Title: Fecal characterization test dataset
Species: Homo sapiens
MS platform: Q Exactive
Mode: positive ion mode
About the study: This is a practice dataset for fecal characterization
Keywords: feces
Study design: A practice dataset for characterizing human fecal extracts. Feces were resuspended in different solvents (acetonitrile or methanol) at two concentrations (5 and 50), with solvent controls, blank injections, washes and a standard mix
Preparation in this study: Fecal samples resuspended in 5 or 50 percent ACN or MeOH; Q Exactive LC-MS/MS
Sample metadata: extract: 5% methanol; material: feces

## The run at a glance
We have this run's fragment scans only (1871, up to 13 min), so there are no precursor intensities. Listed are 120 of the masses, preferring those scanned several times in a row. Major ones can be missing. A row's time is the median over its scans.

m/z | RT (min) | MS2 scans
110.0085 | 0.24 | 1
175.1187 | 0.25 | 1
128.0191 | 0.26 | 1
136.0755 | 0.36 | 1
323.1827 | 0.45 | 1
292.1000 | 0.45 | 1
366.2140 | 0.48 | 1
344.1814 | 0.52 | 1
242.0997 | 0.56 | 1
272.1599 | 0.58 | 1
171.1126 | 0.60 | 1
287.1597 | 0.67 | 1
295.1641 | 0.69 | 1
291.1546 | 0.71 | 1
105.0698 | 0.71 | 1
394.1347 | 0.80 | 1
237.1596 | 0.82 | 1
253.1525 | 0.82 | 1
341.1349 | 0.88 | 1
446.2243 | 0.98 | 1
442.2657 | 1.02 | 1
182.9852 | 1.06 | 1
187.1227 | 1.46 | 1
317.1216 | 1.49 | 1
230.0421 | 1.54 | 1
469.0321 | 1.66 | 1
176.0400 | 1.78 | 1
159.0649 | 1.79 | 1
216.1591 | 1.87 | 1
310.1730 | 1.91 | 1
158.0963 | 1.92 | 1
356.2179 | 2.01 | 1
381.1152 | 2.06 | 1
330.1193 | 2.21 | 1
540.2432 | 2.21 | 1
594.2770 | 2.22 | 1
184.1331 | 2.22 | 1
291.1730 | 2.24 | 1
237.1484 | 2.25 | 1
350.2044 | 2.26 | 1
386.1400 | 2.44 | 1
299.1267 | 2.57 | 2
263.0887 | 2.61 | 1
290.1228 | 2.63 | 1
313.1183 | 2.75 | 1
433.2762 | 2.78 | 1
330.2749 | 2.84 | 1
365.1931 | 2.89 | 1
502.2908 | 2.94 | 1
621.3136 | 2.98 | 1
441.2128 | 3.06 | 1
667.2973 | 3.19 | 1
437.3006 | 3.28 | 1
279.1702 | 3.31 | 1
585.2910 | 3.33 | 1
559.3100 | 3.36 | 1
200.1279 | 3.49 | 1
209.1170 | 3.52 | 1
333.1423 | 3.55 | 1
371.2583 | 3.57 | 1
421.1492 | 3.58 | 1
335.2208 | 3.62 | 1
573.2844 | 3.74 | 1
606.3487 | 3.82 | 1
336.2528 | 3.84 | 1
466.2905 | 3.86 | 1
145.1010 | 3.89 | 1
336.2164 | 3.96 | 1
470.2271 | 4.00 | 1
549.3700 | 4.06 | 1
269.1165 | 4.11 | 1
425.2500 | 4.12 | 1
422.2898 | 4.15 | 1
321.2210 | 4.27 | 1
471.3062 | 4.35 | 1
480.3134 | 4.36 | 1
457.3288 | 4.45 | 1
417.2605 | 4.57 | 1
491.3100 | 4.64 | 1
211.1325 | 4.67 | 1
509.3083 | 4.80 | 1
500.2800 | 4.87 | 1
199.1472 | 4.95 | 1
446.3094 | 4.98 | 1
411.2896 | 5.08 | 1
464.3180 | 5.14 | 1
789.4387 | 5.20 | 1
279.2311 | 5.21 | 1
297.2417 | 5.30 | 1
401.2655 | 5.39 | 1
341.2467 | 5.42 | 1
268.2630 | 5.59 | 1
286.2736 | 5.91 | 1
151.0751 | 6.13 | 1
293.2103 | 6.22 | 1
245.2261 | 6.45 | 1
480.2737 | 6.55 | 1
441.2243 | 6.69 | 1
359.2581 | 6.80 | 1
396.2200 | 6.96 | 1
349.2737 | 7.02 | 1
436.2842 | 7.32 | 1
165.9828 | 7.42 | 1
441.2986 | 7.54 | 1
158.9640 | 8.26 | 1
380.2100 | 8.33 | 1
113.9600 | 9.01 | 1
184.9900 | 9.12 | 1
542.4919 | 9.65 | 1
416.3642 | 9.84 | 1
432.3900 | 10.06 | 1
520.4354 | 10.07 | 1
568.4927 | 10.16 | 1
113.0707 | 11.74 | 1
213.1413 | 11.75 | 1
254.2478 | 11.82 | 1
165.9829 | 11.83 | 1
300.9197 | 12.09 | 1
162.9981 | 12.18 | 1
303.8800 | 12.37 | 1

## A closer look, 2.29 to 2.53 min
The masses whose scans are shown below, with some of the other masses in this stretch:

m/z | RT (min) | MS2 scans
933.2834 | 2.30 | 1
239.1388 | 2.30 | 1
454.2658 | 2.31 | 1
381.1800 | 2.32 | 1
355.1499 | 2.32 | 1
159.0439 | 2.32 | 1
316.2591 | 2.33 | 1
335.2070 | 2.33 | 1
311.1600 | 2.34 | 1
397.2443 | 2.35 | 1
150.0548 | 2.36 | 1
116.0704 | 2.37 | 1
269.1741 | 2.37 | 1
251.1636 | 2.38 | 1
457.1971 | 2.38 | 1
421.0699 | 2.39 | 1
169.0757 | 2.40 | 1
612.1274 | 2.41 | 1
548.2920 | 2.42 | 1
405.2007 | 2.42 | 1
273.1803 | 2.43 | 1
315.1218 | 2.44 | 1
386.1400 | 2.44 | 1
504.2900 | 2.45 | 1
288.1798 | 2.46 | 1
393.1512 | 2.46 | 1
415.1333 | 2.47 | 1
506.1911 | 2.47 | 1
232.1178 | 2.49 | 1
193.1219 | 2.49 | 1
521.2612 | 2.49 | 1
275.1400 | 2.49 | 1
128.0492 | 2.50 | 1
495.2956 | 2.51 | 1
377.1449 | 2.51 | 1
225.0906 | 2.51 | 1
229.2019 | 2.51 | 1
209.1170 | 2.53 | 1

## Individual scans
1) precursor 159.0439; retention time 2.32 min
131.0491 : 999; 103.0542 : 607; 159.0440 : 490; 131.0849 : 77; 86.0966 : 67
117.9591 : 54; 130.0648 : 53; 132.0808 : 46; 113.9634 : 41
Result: Composition C10H7O2+; not identified further. Confidence 1.00.
Candidates for C10H6O2 [M+H]+, with the chance of each: 1,2-Naphthoquinone, O=C1C=Cc2ccccc2C1=O, p=0.20; 1,4-Naphthoquinone, O=C1C=CC(=O)c2ccccc21, p=0.07; 3-methylideneindene-1,2-dione, C=C1C(=O)C(=O)c2ccccc21, p=0.05; something else, p=0.68

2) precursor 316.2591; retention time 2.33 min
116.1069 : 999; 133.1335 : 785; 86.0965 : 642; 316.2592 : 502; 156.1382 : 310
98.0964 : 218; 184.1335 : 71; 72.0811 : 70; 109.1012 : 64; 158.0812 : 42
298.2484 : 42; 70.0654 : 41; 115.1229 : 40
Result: Assigned product ions: 133.1335 C6H17N2O+, 116.1069 C6H14NO+, 86.0965 C5H12N+. Best formula C16H33N3O3 as [M+H]+; not identified further.

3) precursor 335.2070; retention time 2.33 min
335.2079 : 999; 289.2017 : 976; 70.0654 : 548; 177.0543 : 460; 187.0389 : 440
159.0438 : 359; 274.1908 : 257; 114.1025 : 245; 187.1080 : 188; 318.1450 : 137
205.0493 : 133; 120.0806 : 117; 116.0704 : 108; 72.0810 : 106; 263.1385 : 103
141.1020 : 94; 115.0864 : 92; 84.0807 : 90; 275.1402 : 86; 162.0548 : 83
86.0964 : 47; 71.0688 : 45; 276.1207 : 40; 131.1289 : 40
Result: Precursor loses CH2O2 to 289.2017. Assigned product ions: 289.2017 C16H25N4O+, 177.0543 C10H9O3+, 70.0654 C4H8N+. Tentative composition C17H27N4O3+. Confidence 0.51.

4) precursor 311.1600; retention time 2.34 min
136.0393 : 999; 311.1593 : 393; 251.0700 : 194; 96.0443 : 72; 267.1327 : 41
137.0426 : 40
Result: Small ions: 96.0443 C5H6NO+. Ranked ion formulas (unconfirmed): C15H23N2O5+, score 0.41. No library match.

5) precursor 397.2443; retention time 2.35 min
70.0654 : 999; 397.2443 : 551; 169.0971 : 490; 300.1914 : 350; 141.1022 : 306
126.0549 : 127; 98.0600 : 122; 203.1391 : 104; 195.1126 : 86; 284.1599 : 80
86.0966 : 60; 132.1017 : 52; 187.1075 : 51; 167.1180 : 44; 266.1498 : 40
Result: Likely formula C19H32N4O5 ([M+H]+, ion C19H33N4O5+). Confidence 1.00. Likely class: Polypeptides.
Candidates for C19H32N4O5 [M+H]+, with the chance of each: CC(C)CC(NC(=O)C(C)NC(=O)C1CCCN1C(=O)C1CCCN1)C(=O)O (in silico), p=0.06; CCC(C)C(NC(=O)C(C)NC(=O)C1CCCN1C(=O)C1CCCN1)C(=O)O (in silico), p=0.05; something else, p=0.89

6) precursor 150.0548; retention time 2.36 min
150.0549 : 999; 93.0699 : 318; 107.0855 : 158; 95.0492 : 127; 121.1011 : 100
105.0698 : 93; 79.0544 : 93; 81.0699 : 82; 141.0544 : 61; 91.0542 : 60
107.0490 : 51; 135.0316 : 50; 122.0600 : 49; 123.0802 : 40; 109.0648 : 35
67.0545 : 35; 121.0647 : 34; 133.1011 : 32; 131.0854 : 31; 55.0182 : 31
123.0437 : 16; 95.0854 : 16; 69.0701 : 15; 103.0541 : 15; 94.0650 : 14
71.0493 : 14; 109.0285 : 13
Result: Precursor loses CO to 122.0600, HNCO to 107.0490. Likely formula C8H7NO2 ([M+H]+, ion C8H8NO2+).

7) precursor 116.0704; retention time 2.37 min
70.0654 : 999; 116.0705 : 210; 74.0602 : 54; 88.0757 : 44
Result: Fragments: 88.0757 C4H10NO+, 74.0602 C3H8NO+, 70.0654 C4H8N+. Proline, O=C(O)C1CCCN1; C5H9NO2, [M+H]+. No standard was run. Confidence 0.91. Likely class: Carboxylic acids and derivatives.
Candidates for C5H9NO2 [M+H]+, with the chance of each: Proline, O=C(O)C1CCCN1, p=0.91; something else, p=0.09

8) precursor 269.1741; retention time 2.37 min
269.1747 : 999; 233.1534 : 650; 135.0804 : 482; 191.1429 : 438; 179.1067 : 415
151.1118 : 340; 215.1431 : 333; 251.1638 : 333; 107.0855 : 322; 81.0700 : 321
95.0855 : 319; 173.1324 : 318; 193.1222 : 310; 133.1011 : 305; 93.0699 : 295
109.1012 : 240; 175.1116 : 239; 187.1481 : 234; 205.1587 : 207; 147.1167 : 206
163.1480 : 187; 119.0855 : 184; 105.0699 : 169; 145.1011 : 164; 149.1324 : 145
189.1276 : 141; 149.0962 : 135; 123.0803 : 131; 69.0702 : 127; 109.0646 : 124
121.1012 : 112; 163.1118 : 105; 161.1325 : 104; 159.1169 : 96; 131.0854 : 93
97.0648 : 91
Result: Likely formula C15H24O4 ([M+H]+, ion C15H25O4+). Confidence 0.89.
Candidates for C15H24O4 [M+H]+, with the chance of each: Deoxydihydro-artemisinin, CC1CCC2C(C)C(O)OC3OC4(C)CCC1C32O4, p=0.10; CC1CCC2C(C)COC3OC4(C)CCC1C32OO4, p=0.03; something else, p=0.87

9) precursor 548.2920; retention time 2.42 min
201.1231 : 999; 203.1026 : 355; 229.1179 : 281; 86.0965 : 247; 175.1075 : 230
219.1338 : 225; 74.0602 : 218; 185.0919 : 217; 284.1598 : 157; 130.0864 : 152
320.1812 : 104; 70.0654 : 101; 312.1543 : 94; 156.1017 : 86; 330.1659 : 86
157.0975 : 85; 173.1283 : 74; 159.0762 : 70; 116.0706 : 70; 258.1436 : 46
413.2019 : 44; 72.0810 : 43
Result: Fragment formulas: 203.1026 C8H15N2O4+, 201.1231 C9H17N2O3+. Likely formula C23H41N5O10 ([M+H]+, ion C23H42N5O10+). Confidence 0.99.

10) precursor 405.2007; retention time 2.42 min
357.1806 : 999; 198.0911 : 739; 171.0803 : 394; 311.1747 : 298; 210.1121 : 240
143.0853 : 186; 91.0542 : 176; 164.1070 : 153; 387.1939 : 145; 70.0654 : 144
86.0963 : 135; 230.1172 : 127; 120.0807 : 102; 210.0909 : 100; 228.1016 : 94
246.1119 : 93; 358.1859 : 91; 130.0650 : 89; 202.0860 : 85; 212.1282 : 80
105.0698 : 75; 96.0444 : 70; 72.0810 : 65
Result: Assigned product ions: 357.1806 C20H25N2O4+, 311.1747 C19H23N2O2+, 210.1121 C11H16NO3+, 198.0911 C13H12NO+, 171.0803 C12H11O+, 143.0853 C11H11+. Composition C21H29N2O6+; not identified further. Confidence 0.94. Likely class: Carboxylic acids and derivatives.

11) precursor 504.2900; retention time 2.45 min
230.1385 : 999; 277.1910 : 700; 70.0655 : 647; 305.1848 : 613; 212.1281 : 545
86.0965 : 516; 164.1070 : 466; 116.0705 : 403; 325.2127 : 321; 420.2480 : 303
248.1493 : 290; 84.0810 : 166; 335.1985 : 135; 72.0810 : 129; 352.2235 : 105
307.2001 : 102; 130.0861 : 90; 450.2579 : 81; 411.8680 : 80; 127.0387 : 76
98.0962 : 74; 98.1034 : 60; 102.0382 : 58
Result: Fragments: 277.1910 C16H25N2O2+, 230.1385 C11H20NO4+, 212.1281 C11H18NO3+, 164.1070 C10H14NO+, 86.0965 C5H12N+, 70.0655 C4H8N+. Likely formula C23H41N3O9 ([M+H]+, ion C23H42N3O9+). Confidence 0.96. Likely class: Carboxylic acids and derivatives.

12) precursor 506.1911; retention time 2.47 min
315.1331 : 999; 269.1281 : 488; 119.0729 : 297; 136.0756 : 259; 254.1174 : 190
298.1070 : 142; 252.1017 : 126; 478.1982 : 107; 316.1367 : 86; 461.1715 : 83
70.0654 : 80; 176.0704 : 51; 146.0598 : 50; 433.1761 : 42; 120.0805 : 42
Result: Assigned product ions: 315.1331 C17H19N2O4+, 269.1281 C16H17N2O2+. Likely formula C27H27N3O7 ([M+H]+, ion C27H28N3O7+). Confidence 0.98.
Candidates for C27H27N3O7 [M+H]+, with the chance of each: NC1Cc2ccc(O)c(c2)Oc2ccc(cc2)CC(C(=O)O)NC(=O)C(Cc2ccc(O)cc2)NC1=O (in silico), p=0.14; NC1Cc2ccc(cc2)Oc2cc(ccc2O)CC(C(=O)O)N=C(O)C(Cc2ccc(O)cc2)N=C1O (in silico), p=0.03; something else, p=0.83

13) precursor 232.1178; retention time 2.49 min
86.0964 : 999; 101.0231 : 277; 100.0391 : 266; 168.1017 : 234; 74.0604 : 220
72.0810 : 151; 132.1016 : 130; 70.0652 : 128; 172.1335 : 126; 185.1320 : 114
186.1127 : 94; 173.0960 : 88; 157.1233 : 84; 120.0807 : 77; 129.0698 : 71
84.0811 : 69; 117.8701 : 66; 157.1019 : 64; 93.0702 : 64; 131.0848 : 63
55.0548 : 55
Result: Likely formula C10H17NO5 ([M+H]+, ion C10H18NO5+). Confidence 0.99. Likely class: Carboxylic acids and derivatives.
Candidates for C10H17NO5 [M+H]+, with the chance of each: 2-(3-carboxypropanoylamino)-3-methylpentanoic acid, CCC(C)C(NC(=O)CCC(=O)O)C(=O)O, p=0.27; N-succinyl-leucine, CC(C)CC(NC(=O)CCC(=O)O)C(=O)O, p=0.17; something else, p=0.56

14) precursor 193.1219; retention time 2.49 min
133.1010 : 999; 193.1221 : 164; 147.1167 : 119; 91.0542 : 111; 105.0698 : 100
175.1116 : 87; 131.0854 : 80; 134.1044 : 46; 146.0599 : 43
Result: Fragments: 175.1116 C12H15O+, 147.1167 C11H15+, 133.1010 C10H13+, 131.0854 C10H11+, 105.0698 C8H9+, 91.0542 C7H7+. Composition C12H17O2+; not identified further. Confidence 1.00.

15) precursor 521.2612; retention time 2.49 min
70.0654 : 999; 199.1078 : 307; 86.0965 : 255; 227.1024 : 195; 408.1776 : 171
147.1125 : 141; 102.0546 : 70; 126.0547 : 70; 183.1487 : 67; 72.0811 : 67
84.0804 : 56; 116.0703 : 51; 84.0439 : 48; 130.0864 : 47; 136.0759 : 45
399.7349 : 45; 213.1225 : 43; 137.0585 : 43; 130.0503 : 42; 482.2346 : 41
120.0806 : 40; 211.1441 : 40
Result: Small ions: 147.1125 C6H15N2O2+, 126.0547 C6H8NO2+, 102.0546 C4H8NO2+, 86.0965 C5H12N+, 70.0654 C4H8N+. Commonly read as 86.0965 (leucine or isoleucine immonium), 70.0654 (proline immonium), though other structures fit. No confident formula. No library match.

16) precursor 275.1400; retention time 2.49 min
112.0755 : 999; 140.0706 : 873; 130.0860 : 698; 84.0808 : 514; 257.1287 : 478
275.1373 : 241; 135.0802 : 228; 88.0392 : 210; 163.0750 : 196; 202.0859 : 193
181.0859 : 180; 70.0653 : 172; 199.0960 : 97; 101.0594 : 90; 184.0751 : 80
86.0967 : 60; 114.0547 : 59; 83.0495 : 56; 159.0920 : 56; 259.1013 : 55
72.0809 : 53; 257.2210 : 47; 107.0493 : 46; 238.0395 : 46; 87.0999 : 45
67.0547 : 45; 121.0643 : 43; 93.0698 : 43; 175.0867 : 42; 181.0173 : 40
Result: Likely formula C15H18N2O3 ([M+H]+, ion C15H19N2O3+). Confidence 0.92.
Candidates for C15H18N2O3 [M+H]+, with the chance of each: O=C(O)CCCCNCC(=O)c1c[nH]c2ccccc12 (in silico), p=0.10; something else, p=0.90

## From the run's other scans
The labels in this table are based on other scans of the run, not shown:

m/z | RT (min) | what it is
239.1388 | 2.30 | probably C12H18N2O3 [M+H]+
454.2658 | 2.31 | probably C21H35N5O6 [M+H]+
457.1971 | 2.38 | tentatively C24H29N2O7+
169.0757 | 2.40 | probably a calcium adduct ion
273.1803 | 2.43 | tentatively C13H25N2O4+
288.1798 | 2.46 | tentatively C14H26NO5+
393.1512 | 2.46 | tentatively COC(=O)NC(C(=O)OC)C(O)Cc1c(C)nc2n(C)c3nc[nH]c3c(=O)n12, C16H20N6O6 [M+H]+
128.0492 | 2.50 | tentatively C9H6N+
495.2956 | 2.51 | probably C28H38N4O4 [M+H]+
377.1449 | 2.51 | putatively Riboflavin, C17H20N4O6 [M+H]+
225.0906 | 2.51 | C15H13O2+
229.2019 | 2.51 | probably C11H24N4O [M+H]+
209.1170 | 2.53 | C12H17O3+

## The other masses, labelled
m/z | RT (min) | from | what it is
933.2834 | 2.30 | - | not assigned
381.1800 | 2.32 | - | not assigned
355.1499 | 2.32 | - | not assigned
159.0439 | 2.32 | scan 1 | C10H7O2+
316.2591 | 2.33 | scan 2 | probably C16H33N3O3 [M+H]+
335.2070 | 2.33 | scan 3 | tentatively C17H27N4O3+
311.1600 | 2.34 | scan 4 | not assigned
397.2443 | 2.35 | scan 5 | probably C19H32N4O5 [M+H]+
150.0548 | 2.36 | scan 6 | probably C8H7NO2 [M+H]+
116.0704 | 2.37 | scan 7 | Proline, C5H9NO2 [M+H]+
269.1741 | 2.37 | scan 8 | probably C15H24O4 [M+H]+
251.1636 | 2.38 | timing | probably [M+H-H2O]+ of the molecule that gives 269.1741 (C15H24O4)
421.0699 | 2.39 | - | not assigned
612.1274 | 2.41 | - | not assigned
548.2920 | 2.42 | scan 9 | probably C23H41N5O10 [M+H]+
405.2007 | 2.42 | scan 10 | C21H29N2O6+
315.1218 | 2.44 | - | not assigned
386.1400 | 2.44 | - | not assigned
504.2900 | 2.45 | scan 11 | probably C23H41N3O9 [M+H]+
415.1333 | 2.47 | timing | probably [M+Na]+ of the molecule that gives 393.1512 (C16H20N6O6)
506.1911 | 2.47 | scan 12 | probably C27H27N3O7 [M+H]+
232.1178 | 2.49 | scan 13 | probably C10H17NO5 [M+H]+
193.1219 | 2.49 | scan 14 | C12H17O2+
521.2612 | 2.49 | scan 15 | not assigned
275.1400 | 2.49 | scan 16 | probably C15H18N2O3 [M+H]+

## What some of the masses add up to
- At 2.37 min, 2 masses probably come from one molecule, C15H24O4: 269.1741 [M+H]+ and 251.1636 [M+H-H2O]+.
- At 2.46 min, 2 masses probably come from one molecule, tentatively COC(=O)NC(C(=O)OC)C(O)Cc1c(C)nc2n(C)c3nc[nH]c3c(=O)n12 (C16H20N6O6): 393.1512 [M+H]+ and 415.1333 [M+Na]+.